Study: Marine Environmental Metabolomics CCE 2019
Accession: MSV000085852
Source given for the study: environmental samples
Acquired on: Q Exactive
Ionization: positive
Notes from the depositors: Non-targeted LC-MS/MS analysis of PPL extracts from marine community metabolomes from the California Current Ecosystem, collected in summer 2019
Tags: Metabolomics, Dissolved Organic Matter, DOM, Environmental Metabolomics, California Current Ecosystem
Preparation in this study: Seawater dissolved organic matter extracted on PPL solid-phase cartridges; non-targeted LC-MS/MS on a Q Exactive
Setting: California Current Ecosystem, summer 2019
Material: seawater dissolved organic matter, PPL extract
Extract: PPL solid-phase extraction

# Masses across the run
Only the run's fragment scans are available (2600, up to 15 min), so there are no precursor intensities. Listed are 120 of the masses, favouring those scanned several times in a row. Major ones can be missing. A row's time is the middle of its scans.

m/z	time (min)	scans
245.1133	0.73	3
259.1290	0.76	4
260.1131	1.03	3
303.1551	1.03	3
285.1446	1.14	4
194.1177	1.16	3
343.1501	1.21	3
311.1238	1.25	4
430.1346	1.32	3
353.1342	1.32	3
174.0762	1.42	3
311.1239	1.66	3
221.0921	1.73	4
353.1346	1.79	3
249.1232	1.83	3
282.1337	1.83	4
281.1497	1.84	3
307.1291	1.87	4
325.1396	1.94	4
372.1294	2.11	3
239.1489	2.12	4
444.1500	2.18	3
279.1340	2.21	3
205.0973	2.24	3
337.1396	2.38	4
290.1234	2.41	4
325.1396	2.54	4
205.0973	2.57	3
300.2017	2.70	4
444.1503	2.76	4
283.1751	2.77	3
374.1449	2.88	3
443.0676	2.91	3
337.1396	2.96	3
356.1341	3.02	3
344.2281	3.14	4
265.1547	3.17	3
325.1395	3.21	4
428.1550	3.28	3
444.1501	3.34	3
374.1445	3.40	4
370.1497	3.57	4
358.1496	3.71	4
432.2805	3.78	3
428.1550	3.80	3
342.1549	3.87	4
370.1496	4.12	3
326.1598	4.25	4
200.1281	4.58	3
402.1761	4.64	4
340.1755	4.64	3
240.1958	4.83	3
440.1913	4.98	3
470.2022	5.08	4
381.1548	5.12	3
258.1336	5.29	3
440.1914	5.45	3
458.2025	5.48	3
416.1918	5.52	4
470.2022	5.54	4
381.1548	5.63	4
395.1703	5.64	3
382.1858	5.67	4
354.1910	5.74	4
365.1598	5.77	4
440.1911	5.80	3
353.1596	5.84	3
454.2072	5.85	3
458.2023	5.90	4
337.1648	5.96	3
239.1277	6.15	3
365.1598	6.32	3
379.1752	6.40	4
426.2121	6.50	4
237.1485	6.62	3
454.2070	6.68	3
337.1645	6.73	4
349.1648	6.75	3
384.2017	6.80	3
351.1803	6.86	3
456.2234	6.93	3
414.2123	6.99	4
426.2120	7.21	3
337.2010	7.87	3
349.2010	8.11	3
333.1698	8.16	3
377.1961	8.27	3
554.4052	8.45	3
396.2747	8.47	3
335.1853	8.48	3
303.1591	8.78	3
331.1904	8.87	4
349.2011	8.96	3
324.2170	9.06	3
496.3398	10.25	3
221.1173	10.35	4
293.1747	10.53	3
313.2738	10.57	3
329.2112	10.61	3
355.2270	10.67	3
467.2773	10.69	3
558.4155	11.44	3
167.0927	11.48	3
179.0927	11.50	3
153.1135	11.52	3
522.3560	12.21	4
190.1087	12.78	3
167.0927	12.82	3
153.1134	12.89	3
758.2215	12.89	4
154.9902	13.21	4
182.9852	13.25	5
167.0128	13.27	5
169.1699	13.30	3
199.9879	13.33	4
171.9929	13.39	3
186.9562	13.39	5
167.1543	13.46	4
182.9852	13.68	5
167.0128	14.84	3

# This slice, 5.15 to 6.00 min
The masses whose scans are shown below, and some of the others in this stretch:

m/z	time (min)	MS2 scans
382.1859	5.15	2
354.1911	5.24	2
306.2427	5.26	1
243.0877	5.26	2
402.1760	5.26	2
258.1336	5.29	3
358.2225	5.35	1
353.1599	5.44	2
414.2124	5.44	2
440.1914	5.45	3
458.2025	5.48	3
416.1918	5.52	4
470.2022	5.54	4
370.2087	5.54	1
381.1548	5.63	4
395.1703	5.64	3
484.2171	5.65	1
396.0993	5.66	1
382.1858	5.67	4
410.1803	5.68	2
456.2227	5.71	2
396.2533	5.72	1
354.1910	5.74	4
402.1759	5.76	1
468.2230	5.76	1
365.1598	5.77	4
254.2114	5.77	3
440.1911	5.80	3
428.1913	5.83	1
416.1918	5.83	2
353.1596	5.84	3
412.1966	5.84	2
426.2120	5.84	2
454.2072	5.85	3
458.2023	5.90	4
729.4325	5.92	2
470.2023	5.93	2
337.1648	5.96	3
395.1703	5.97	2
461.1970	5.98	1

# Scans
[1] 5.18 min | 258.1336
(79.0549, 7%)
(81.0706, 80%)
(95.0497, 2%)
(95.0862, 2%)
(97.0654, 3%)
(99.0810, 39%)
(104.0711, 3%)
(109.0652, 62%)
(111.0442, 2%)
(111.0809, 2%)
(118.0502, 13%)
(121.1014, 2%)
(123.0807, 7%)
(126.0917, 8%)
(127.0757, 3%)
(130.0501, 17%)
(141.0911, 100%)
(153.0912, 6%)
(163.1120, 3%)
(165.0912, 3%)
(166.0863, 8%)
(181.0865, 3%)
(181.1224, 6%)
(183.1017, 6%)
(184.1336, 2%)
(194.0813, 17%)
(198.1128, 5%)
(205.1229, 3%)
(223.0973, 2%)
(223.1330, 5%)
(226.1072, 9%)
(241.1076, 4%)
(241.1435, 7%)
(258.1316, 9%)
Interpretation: Likely formula C12H19NO5 ([M+H]+, ion C12H20NO5+).
Assigned peaks:
m/z 258.1316 C12H20NO5+ (precursor)
m/z 241.1076 C12H17O5+ (loss of NH3)
m/z 226.1072 C11H16NO4+ (loss of CH4O)
m/z 198.1128 C10H16NO3+ (loss of C2H4O2)
m/z 194.0813 C10H12NO3+
m/z 183.1017 C10H15O3+ (loss of C2H5NO2)
m/z 181.1224 C11H17O2+ (loss of CH3NO3)
m/z 166.0863 C9H12NO2+ (loss of C3H8O3)
m/z 153.0912 C9H13O2+
m/z 141.0911 C8H13O2+
m/z 130.0501 C5H8NO3+
m/z 126.0917 C7H12NO+
m/z 123.0807 C8H11O+
m/z 118.0502 C4H8NO3+
m/z 109.0652 C7H9O+
m/z 99.0810 C6H11O+
m/z 81.0706 C6H9+
m/z 79.0549 C6H7+

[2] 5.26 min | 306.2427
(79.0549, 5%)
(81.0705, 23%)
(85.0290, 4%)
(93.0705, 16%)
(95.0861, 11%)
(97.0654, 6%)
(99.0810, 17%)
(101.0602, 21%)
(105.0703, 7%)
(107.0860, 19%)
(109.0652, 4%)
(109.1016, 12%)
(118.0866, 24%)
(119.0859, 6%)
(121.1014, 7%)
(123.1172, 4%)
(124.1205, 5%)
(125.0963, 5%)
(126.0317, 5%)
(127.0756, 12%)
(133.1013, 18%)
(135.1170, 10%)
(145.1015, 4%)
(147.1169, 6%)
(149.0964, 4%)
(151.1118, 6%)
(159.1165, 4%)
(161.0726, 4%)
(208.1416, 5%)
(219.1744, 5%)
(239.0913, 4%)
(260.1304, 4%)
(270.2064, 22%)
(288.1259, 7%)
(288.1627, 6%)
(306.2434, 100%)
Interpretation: Tentative composition C19H32NO2+.
Assigned peaks:
m/z 306.2434 C19H32NO2+ (precursor)
m/z 219.1744 C15H23O+ (loss of C4H9NO)
m/z 159.1165 C12H15+
m/z 151.1118 C10H15O+
m/z 149.0964 C10H13O+
m/z 147.1169 C11H15+
m/z 135.1170 C10H15+
m/z 127.0756 C7H11O2+
m/z 125.0963 C8H13O+
m/z 123.1172 C9H15+
m/z 119.0859 C9H11+
m/z 118.0866 C5H12NO2+
m/z 109.1016 C8H13+
m/z 109.0652 C7H9O+
m/z 107.0860 C8H11+
m/z 105.0703 C8H9+
m/z 101.0602 C5H9O2+
m/z 99.0810 C6H11O+
m/z 97.0654 C6H9O+
m/z 95.0861 C7H11+
m/z 93.0705 C7H9+
m/z 85.0290 C4H5O2+
m/z 81.0705 C6H9+
m/z 79.0549 C6H7+

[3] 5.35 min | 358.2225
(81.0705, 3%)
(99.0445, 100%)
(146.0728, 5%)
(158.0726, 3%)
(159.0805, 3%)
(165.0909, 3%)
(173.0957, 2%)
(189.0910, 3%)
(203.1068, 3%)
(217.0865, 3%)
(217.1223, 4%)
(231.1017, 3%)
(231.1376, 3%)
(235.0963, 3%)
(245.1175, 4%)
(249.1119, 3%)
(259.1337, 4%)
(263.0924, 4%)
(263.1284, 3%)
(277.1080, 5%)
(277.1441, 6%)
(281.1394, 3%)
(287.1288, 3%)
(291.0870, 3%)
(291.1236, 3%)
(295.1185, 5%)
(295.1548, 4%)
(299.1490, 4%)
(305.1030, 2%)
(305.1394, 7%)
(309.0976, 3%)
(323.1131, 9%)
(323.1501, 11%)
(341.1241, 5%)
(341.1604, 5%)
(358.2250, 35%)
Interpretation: Tentative composition C18H32NO6+.
Assigned peaks:
m/z 358.2250 C18H32NO6+ (precursor)
m/z 299.1490 C15H23O6+ (loss of C3H9N)
m/z 277.1441 C16H21O4+
m/z 259.1337 C16H19O3+
m/z 99.0445 C5H7O2+

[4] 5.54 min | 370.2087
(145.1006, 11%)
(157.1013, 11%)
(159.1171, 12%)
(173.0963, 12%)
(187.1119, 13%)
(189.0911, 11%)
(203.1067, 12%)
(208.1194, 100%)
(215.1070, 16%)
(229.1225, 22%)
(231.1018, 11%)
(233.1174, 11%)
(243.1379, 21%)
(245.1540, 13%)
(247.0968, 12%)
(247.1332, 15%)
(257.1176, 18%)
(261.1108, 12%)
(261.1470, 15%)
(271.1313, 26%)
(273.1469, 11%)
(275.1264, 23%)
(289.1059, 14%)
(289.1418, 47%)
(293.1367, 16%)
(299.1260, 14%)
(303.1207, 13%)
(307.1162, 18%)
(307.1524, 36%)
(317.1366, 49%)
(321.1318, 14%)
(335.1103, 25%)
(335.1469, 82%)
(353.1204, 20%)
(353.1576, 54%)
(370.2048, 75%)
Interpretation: Fragments with one fitting formula: 159.1171 C12H15+, 157.1013 C12H13+. Formula: undetermined. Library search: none.

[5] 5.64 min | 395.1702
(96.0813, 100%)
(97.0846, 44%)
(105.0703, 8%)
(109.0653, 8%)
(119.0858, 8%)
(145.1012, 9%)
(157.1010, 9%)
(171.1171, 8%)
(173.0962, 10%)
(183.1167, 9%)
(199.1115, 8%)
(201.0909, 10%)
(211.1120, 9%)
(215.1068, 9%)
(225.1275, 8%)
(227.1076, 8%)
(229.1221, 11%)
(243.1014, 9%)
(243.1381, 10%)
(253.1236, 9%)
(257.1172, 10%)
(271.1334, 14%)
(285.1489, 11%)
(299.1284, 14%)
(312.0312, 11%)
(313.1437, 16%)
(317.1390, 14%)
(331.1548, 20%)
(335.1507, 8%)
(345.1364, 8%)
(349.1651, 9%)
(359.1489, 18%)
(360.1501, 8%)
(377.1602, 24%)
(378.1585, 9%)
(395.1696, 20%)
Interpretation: Likely formula C20H26O8 ([M+H]+, ion C20H27O8+).
Assigned peaks:
m/z 395.1696 C20H27O8+ (precursor)
m/z 377.1602 C20H25O7+ (loss of H2O)
m/z 359.1489 C20H23O6+ (loss of 2 H2O)
m/z 349.1651 C19H25O6+ (loss of CH2O2)
m/z 335.1507 C18H23O6+ (loss of C2H4O2)
m/z 331.1548 C19H23O5+ (loss of CH2O2 + H2O)
m/z 317.1390 C18H21O5+ (loss of C2H6O3)
m/z 313.1437 C19H21O4+
m/z 299.1284 C18H19O4+
m/z 285.1489 C18H21O3+
m/z 271.1334 C17H19O3+
m/z 257.1172 C16H17O3+
m/z 253.1236 C17H17O2+
m/z 243.1381 C16H19O2+
m/z 243.1014 C15H15O3+
m/z 229.1221 C15H17O2+
m/z 227.1076 C15H15O2+
m/z 225.1275 C16H17O+
m/z 215.1068 C14H15O2+
m/z 211.1120 C15H15O+
m/z 201.0909 C13H13O2+
m/z 199.1115 C14H15O+
m/z 183.1167 C14H15+
m/z 173.0962 C12H13O+
m/z 171.1171 C13H15+
m/z 157.1010 C12H13+
m/z 119.0858 C9H11+
m/z 109.0653 C7H9O+
m/z 105.0703 C8H9+

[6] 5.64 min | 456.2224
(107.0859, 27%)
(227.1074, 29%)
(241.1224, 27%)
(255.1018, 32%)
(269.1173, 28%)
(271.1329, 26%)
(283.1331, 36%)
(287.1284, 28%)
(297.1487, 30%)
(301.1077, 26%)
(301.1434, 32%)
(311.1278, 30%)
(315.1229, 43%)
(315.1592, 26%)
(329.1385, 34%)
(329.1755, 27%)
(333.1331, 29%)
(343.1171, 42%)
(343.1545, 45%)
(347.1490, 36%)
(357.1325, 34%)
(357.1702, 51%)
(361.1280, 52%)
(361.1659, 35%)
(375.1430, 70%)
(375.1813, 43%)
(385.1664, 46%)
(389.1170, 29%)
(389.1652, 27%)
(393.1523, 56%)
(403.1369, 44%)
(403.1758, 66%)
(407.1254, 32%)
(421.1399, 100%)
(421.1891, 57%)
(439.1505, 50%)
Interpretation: Likely formula C22H30O9 ([M+NH4]+, ion C22H34NO9+).

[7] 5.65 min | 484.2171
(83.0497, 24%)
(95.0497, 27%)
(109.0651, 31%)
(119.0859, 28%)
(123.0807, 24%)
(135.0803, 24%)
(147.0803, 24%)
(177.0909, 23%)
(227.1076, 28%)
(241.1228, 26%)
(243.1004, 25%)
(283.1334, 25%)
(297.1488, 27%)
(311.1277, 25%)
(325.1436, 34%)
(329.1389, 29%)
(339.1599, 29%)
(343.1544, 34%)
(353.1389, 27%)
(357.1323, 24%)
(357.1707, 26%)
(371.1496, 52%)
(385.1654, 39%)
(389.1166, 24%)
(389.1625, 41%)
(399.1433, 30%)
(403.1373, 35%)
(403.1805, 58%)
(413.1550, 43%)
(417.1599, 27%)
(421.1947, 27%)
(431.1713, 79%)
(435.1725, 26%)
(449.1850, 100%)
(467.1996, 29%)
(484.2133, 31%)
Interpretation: Ion formula C23H34NO10+; adduct and structure open.
Assigned peaks:
m/z 484.2133 C23H34NO10+ (precursor)
m/z 431.1713 C23H27O8+ (loss of 2 H2O + NH3)
m/z 421.1947 C18H31NO10+•
m/z 385.1654 C22H25O6+
m/z 371.1496 C21H23O6+
m/z 357.1707 C21H25O5+
m/z 353.1389 C21H21O5+
m/z 343.1544 C20H23O5+
m/z 339.1599 C21H23O4+
m/z 325.1436 C20H21O4+
m/z 241.1228 C16H17O2+
m/z 227.1076 C15H15O2+
m/z 177.0909 C11H13O2+
m/z 147.0803 C10H11O+
m/z 135.0803 C9H11O+
m/z 123.0807 C8H11O+
m/z 119.0859 C9H11+
m/z 109.0651 C7H9O+
m/z 95.0497 C6H7O+
m/z 83.0497 C5H7O+

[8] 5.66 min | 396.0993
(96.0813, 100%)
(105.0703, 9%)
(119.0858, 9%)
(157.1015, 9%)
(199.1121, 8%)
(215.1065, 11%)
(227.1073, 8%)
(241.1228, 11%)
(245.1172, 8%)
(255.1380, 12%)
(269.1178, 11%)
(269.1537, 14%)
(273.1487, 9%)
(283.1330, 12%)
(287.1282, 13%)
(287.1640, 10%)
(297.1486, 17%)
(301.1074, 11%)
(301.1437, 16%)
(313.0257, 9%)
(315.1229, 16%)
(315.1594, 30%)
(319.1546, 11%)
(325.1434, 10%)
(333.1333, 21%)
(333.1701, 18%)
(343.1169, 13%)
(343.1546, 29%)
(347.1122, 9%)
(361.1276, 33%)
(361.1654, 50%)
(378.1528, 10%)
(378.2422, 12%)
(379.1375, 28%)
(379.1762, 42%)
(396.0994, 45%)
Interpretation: Fragments with one fitting formula: 157.1015 C12H13+, 119.0858 C9H11+, 105.0703 C8H9+, 96.0813 C6H10N+. Formula: undetermined. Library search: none.

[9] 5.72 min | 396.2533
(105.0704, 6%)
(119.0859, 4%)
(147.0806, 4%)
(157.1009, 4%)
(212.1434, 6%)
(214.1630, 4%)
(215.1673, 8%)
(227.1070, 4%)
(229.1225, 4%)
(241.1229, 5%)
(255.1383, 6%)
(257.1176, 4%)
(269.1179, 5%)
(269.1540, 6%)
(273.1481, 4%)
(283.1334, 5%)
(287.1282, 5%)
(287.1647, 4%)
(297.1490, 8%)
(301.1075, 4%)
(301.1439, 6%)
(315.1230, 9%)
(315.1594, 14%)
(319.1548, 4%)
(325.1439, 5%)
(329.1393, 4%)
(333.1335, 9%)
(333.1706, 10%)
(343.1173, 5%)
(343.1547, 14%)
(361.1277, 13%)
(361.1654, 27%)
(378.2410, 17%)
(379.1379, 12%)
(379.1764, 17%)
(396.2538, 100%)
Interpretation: Tentative composition C25H34NO3+. This scan alone may not settle the call.

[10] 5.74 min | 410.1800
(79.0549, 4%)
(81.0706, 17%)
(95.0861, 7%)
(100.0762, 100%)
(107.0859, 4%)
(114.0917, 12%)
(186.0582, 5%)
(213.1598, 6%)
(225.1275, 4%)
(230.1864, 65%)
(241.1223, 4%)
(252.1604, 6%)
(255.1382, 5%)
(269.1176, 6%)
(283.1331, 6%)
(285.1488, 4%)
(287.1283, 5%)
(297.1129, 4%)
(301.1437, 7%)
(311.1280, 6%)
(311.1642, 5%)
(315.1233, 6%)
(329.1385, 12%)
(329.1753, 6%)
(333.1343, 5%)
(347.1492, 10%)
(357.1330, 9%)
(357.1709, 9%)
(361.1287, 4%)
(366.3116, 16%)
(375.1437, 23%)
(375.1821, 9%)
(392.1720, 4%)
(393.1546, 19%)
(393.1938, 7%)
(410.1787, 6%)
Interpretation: Tentative composition C20H28NO8+.
Assigned peaks:
m/z 410.1787 C20H28NO8+ (precursor)
m/z 393.1546 C20H25O8+ (loss of NH3)
m/z 392.1720 C20H26NO7+ (loss of H2O)
m/z 375.1437 C20H23O7+ (loss of H2O + NH3)
m/z 357.1330 C20H21O6+ (loss of 2 H2O + NH3)
m/z 347.1492 C19H23O6+ (loss of CH5NO2)
m/z 333.1343 C18H21O6+ (loss of C2H7NO2)
m/z 329.1385 C19H21O5+
m/z 315.1233 C18H19O5+
m/z 311.1280 C19H19O4+
m/z 301.1437 C18H21O4+
m/z 297.1129 C18H17O4+
m/z 287.1283 C17H19O4+
m/z 285.1488 C18H21O3+
m/z 283.1331 C18H19O3+
m/z 269.1176 C17H17O3+
m/z 255.1382 C17H19O2+
m/z 252.1604 C14H22NO3+
m/z 241.1223 C16H17O2+
m/z 95.0861 C7H11+
m/z 81.0706 C6H9+

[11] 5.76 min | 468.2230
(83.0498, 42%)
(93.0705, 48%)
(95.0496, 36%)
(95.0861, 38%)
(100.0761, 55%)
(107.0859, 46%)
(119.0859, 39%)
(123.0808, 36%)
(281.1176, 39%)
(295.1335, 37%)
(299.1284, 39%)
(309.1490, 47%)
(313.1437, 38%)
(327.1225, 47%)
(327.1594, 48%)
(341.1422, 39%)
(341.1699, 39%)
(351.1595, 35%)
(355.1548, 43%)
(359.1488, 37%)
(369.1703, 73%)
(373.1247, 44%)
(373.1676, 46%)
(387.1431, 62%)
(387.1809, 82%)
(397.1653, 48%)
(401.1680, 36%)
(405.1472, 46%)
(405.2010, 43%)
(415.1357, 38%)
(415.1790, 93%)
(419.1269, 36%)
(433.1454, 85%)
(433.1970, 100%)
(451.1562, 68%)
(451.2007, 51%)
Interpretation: Ion formula C23H34NO9+; adduct and structure open.
Assigned peaks:
m/z 405.2010 C18H31NO9+•
m/z 401.1680 C18H27NO9+•
m/z 397.1653 C23H25O6+
m/z 387.1809 C22H27O6+
m/z 369.1703 C22H25O5+
m/z 359.1488 C20H23O6+
m/z 355.1548 C21H23O5+
m/z 351.1595 C22H23O4+
m/z 327.1594 C20H23O4+
m/z 309.1490 C20H21O3+
m/z 123.0808 C8H11O+
m/z 119.0859 C9H11+
m/z 107.0859 C8H11+
m/z 95.0861 C7H11+
m/z 95.0496 C6H7O+
m/z 93.0705 C7H9+
m/z 83.0498 C5H7O+

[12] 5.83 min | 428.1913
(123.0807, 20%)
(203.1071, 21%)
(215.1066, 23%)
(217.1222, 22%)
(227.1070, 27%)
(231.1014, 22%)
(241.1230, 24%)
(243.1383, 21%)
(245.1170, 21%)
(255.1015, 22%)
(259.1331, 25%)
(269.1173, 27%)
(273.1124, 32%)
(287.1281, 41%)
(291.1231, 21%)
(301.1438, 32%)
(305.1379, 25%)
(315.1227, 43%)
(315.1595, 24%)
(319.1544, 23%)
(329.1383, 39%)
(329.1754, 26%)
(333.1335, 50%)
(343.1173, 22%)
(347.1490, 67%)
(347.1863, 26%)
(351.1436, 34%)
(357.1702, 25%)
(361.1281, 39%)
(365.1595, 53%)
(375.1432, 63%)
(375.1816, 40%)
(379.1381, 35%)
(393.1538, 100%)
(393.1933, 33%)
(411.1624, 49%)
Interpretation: Likely formula C20H26O9 ([M+NH4]+, ion C20H30NO9+).
Assigned peaks:
m/z 365.1595 C19H25O7+ (loss of CH5NO2)
m/z 361.1281 C19H21O7+
m/z 351.1436 C18H23O7+ (loss of C2H7NO2)
m/z 347.1490 C19H23O6+
m/z 333.1335 C18H21O6+
m/z 329.1383 C19H21O5+
m/z 319.1544 C18H23O5+
m/z 315.1595 C19H23O4+
m/z 315.1227 C18H19O5+
m/z 301.1438 C18H21O4+
m/z 291.1231 C16H19O5+
m/z 287.1281 C17H19O4+
m/z 269.1173 C17H17O3+
m/z 259.1331 C16H19O3+
m/z 245.1170 C15H17O3+
m/z 243.1383 C16H19O2+
m/z 231.1014 C14H15O3+
m/z 227.1070 C15H15O2+
m/z 217.1222 C14H17O2+
m/z 215.1066 C14H15O2+
m/z 203.1071 C13H15O2+
m/z 123.0807 C8H11O+

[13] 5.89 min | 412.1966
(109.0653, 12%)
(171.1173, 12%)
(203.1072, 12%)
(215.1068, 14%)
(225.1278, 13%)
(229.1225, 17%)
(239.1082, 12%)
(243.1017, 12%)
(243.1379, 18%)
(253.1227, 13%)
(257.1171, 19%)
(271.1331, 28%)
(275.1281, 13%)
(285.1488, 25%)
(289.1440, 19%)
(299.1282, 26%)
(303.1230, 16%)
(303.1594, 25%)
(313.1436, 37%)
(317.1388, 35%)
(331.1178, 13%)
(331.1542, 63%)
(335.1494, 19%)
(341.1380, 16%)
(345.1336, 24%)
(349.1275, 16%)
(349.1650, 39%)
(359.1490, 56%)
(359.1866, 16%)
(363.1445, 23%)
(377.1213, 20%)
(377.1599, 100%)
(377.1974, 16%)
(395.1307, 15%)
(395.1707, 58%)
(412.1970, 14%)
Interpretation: Likely formula C20H26O8 ([M+NH4]+, ion C20H30NO8+).
Assigned peaks:
m/z 412.1970 C20H30NO8+ (precursor)
m/z 395.1707 C20H27O8+ (loss of NH3)
m/z 377.1599 C20H25O7+ (loss of H2O + NH3)
m/z 363.1445 C19H23O7+
m/z 359.1490 C20H23O6+ (loss of 2 H2O + NH3)
m/z 349.1650 C19H25O6+ (loss of CH5NO2)
m/z 345.1336 C19H21O6+
m/z 335.1494 C18H23O6+ (loss of C2H7NO2)
m/z 331.1542 C19H23O5+
m/z 331.1178 C18H19O6+
m/z 317.1388 C18H21O5+
m/z 313.1436 C19H21O4+
m/z 303.1594 C18H23O4+
m/z 303.1230 C17H19O5+
m/z 299.1282 C18H19O4+
m/z 289.1440 C17H21O4+
m/z 285.1488 C18H21O3+
m/z 275.1281 C16H19O4+
m/z 271.1331 C17H19O3+
m/z 253.1227 C17H17O2+
m/z 243.1379 C16H19O2+
m/z 229.1225 C15H17O2+
m/z 225.1278 C16H17O+
m/z 215.1068 C14H15O2+
m/z 203.1072 C13H15O2+
m/z 171.1173 C13H15+
m/z 109.0653 C7H9O+

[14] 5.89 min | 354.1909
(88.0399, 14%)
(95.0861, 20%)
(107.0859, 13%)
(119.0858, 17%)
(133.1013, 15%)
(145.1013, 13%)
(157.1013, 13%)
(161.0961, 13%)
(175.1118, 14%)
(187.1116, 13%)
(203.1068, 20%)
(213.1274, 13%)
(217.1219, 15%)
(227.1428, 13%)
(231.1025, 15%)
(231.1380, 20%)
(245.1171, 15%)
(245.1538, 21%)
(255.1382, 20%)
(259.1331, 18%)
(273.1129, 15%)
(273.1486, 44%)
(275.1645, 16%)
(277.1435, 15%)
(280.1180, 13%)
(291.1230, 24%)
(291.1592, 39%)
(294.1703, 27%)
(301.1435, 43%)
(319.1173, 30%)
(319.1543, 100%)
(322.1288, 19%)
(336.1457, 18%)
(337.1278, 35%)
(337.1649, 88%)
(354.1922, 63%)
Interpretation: Ion formula C18H28NO6+; adduct and structure open.
Assigned peaks:
m/z 354.1922 C18H28NO6+ (precursor)
m/z 337.1649 C18H25O6+ (loss of NH3)
m/z 319.1543 C18H23O5+ (loss of H2O + NH3)
m/z 301.1435 C18H21O4+ (loss of 2 H2O + NH3)
m/z 294.1703 C16H24NO4+ (loss of C2H4O2)
m/z 291.1592 C17H23O4+ (loss of CH5NO2)
m/z 291.1230 C16H19O5+
m/z 280.1180 C14H18NO5+ (loss of C4H10O)
m/z 277.1435 C16H21O4+ (loss of C2H7NO2)
m/z 275.1645 C17H23O3+ (loss of CH5NO3)
m/z 273.1486 C17H21O3+
m/z 273.1129 C16H17O4+
m/z 259.1331 C16H19O3+
m/z 255.1382 C17H19O2+
m/z 245.1538 C16H21O2+
m/z 245.1171 C15H17O3+
m/z 231.1380 C15H19O2+
m/z 227.1428 C16H19O+
m/z 217.1219 C14H17O2+
m/z 213.1274 C15H17O+
m/z 203.1068 C13H15O2+
m/z 187.1116 C13H15O+
m/z 175.1118 C12H15O+
m/z 161.0961 C11H13O+
m/z 157.1013 C12H13+
m/z 119.0858 C9H11+
m/z 107.0859 C8H11+
m/z 95.0861 C7H11+

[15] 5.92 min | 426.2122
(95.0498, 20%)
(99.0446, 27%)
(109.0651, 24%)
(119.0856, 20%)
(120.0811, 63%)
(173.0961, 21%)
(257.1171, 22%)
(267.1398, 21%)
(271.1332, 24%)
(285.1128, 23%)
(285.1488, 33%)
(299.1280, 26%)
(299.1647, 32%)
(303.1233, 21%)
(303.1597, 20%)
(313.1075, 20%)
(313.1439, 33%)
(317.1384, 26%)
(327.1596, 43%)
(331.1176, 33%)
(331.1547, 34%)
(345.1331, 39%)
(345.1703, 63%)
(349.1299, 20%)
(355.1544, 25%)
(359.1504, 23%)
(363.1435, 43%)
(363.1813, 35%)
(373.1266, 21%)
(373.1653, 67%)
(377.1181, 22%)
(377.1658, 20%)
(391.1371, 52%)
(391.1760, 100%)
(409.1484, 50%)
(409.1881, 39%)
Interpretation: Ion formula C21H32NO8+; adduct and structure open.
Assigned peaks:
m/z 391.1760 C21H27O7+ (loss of H2O + NH3)
m/z 373.1653 C21H25O6+ (loss of 2 H2O + NH3)
m/z 363.1813 C20H27O6+ (loss of CH5NO2)
m/z 359.1504 C20H23O6+
m/z 355.1544 C21H23O5+
m/z 349.1299 C18H21O7+
m/z 345.1703 C20H25O5+
m/z 345.1331 C19H21O6+
m/z 331.1547 C19H23O5+
m/z 331.1176 C18H19O6+
m/z 327.1596 C20H23O4+
m/z 317.1384 C18H21O5+
m/z 313.1439 C19H21O4+
m/z 313.1075 C18H17O5+
m/z 303.1597 C18H23O4+
m/z 299.1647 C19H23O3+
m/z 299.1280 C18H19O4+
m/z 285.1488 C18H21O3+
m/z 173.0961 C12H13O+
m/z 119.0856 C9H11+
m/z 109.0651 C7H9O+
m/z 99.0446 C5H7O2+
m/z 95.0498 C6H7O+

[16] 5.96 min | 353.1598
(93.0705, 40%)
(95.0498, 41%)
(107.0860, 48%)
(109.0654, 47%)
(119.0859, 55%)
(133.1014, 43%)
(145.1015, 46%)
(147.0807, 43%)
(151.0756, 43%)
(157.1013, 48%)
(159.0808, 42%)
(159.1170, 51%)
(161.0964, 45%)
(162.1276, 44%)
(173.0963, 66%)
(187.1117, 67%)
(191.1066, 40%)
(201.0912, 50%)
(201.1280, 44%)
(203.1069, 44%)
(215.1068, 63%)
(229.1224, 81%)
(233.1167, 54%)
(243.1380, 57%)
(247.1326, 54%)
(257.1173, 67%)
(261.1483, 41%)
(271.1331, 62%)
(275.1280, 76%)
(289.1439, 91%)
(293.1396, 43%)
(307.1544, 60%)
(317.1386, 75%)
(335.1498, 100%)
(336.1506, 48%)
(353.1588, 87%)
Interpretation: Ion formula C18H25O7+; adduct and structure open.
Assigned peaks:
m/z 353.1588 C18H25O7+ (precursor)
m/z 335.1498 C18H23O6+ (loss of H2O)
m/z 317.1386 C18H21O5+ (loss of 2 H2O)
m/z 307.1544 C17H23O5+ (loss of CH2O2)
m/z 293.1396 C16H21O5+ (loss of C2H4O2)
m/z 289.1439 C17H21O4+ (loss of CH2O2 + H2O)
m/z 275.1280 C16H19O4+ (loss of C2H6O3)
m/z 271.1331 C17H19O3+
m/z 261.1483 C16H21O3+ (loss of C2H4O4)
m/z 257.1173 C16H17O3+
m/z 247.1326 C15H19O3+
m/z 243.1380 C16H19O2+
m/z 229.1224 C15H17O2+
m/z 215.1068 C14H15O2+
m/z 203.1069 C13H15O2+
m/z 201.1280 C14H17O+
m/z 201.0912 C13H13O2+
m/z 191.1066 C12H15O2+
m/z 187.1117 C13H15O+
m/z 173.0963 C12H13O+
m/z 161.0964 C11H13O+
m/z 159.1170 C12H15+
m/z 159.0808 C11H11O+
m/z 157.1013 C12H13+
m/z 151.0756 C9H11O2+
m/z 147.0807 C10H11O+
m/z 119.0859 C9H11+
m/z 109.0654 C7H9O+
m/z 107.0860 C8H11+
m/z 95.0498 C6H7O+
m/z 93.0705 C7H9+

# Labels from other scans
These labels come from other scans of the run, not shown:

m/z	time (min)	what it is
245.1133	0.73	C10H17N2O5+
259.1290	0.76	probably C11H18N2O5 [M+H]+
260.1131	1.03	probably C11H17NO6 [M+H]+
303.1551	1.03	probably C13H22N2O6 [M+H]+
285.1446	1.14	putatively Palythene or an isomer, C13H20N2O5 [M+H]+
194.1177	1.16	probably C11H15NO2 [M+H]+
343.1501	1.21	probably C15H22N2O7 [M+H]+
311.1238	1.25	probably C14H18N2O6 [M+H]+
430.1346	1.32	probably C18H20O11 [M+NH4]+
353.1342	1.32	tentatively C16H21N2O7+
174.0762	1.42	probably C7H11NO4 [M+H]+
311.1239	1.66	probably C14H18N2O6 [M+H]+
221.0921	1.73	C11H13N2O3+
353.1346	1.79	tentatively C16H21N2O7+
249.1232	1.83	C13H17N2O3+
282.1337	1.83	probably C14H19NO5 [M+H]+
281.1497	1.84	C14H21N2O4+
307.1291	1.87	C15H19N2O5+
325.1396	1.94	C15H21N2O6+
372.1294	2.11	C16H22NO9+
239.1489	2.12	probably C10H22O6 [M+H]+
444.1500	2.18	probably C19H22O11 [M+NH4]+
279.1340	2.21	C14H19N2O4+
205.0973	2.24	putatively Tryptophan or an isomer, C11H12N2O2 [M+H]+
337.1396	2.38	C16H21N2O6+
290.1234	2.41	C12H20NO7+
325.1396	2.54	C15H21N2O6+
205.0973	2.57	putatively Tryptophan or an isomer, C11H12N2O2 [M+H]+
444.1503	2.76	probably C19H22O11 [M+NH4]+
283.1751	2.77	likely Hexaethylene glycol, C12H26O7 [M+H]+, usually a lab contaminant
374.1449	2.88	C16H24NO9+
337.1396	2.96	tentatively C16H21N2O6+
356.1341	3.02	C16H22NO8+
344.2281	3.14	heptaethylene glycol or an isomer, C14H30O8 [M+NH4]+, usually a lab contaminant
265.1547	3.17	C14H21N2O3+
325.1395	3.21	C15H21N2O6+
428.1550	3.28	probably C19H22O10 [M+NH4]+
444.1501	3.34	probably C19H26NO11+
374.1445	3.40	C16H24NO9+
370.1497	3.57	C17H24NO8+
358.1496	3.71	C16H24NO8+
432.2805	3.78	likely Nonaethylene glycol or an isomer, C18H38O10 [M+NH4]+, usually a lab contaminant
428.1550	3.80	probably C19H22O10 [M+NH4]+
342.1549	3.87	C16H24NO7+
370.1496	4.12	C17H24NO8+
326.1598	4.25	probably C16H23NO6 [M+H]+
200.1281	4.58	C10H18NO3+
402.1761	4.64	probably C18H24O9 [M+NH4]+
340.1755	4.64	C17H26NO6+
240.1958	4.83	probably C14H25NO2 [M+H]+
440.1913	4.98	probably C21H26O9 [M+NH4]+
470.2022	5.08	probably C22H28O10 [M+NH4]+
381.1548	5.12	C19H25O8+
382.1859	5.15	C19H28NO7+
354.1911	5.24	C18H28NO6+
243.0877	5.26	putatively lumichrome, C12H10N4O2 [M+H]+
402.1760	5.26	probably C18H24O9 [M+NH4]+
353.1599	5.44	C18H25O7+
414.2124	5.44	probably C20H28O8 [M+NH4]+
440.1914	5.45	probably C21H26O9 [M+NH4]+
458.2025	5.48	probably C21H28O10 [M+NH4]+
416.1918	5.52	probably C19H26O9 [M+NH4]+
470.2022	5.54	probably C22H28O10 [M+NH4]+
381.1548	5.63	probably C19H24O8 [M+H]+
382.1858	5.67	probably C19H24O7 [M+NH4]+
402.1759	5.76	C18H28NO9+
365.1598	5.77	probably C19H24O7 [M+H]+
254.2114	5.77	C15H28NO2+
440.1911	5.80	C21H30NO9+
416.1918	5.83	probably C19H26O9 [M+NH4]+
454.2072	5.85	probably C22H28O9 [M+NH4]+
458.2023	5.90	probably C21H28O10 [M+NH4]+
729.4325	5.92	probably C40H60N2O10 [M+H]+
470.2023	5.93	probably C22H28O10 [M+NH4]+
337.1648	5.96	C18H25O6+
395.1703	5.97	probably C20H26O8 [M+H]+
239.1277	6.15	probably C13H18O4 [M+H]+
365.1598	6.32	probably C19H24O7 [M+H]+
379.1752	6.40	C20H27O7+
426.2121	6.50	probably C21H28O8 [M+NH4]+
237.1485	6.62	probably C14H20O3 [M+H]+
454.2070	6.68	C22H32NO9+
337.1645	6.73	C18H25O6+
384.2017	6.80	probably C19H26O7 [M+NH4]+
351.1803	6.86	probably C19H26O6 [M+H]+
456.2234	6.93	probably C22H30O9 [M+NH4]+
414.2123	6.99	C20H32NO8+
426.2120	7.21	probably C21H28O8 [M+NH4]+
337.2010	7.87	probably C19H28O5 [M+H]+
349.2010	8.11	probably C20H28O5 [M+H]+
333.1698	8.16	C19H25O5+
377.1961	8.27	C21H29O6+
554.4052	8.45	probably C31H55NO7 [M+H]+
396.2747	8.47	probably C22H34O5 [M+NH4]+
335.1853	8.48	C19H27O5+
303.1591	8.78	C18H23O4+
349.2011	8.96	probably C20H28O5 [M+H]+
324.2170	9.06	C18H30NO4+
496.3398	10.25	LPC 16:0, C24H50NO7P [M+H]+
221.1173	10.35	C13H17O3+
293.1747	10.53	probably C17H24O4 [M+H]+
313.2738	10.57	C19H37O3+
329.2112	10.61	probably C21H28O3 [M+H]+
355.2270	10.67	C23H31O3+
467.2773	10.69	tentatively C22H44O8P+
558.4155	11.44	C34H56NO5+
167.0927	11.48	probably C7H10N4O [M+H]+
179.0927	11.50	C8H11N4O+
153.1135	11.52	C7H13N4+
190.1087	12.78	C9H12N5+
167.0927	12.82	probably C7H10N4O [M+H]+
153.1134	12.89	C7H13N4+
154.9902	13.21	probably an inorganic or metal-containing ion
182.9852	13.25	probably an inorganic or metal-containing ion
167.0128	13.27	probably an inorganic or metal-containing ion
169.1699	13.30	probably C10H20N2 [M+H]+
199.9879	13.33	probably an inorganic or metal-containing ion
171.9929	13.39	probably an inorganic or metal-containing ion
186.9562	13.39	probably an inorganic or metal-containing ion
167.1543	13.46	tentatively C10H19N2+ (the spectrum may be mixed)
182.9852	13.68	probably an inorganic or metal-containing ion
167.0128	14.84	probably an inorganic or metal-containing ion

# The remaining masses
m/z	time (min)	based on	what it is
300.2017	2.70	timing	probably [M+NH4]+ of the molecule that gives 283.1751 (likely Hexaethylene glycol), usually a lab contaminant
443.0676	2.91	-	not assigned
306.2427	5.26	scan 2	tentatively C19H32NO2+
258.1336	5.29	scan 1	probably C12H19NO5 [M+H]+
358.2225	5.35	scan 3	tentatively C18H32NO6+
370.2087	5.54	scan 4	not assigned
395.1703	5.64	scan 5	probably C20H26O8 [M+H]+
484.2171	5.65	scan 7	C23H34NO10+
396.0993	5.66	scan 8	not assigned
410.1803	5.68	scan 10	tentatively C20H28NO8+
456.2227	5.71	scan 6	probably C22H30O9 [M+NH4]+
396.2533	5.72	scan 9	tentatively C25H34NO3+
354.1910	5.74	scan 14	C18H28NO6+
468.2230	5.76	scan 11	C23H34NO9+
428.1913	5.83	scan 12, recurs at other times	probably C20H26O9 [M+NH4]+ (perhaps background, or a peak's tail)
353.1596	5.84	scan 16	C18H25O7+
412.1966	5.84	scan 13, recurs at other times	probably C20H26O8 [M+NH4]+ (perhaps background, or a peak's tail)
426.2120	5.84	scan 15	C21H32NO8+
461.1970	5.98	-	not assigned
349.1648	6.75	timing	probably [M+H-H2O]+ of the molecule that gives 384.2017 (C19H26O7)
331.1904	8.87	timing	probably [M+H-H2O]+ of the molecule that gives 349.2011 (C20H28O5)
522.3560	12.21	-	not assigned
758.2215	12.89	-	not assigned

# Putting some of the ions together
- At 2.77 min, 2 masses probably come from one molecule, likely Hexaethylene glycol (C12H26O7), usually a lab contaminant: 283.1751 [M+H]+ and 300.2017 [M+NH4]+.
- At 6.80 min, 2 masses probably come from one molecule, C19H26O7: 384.2017 [M+NH4]+ and 349.1648 [M+H-H2O]+.
- At 8.96 min, 2 masses probably come from one molecule, C20H28O5: 349.2011 [M+H]+ and 331.1904 [M+H-H2O]+.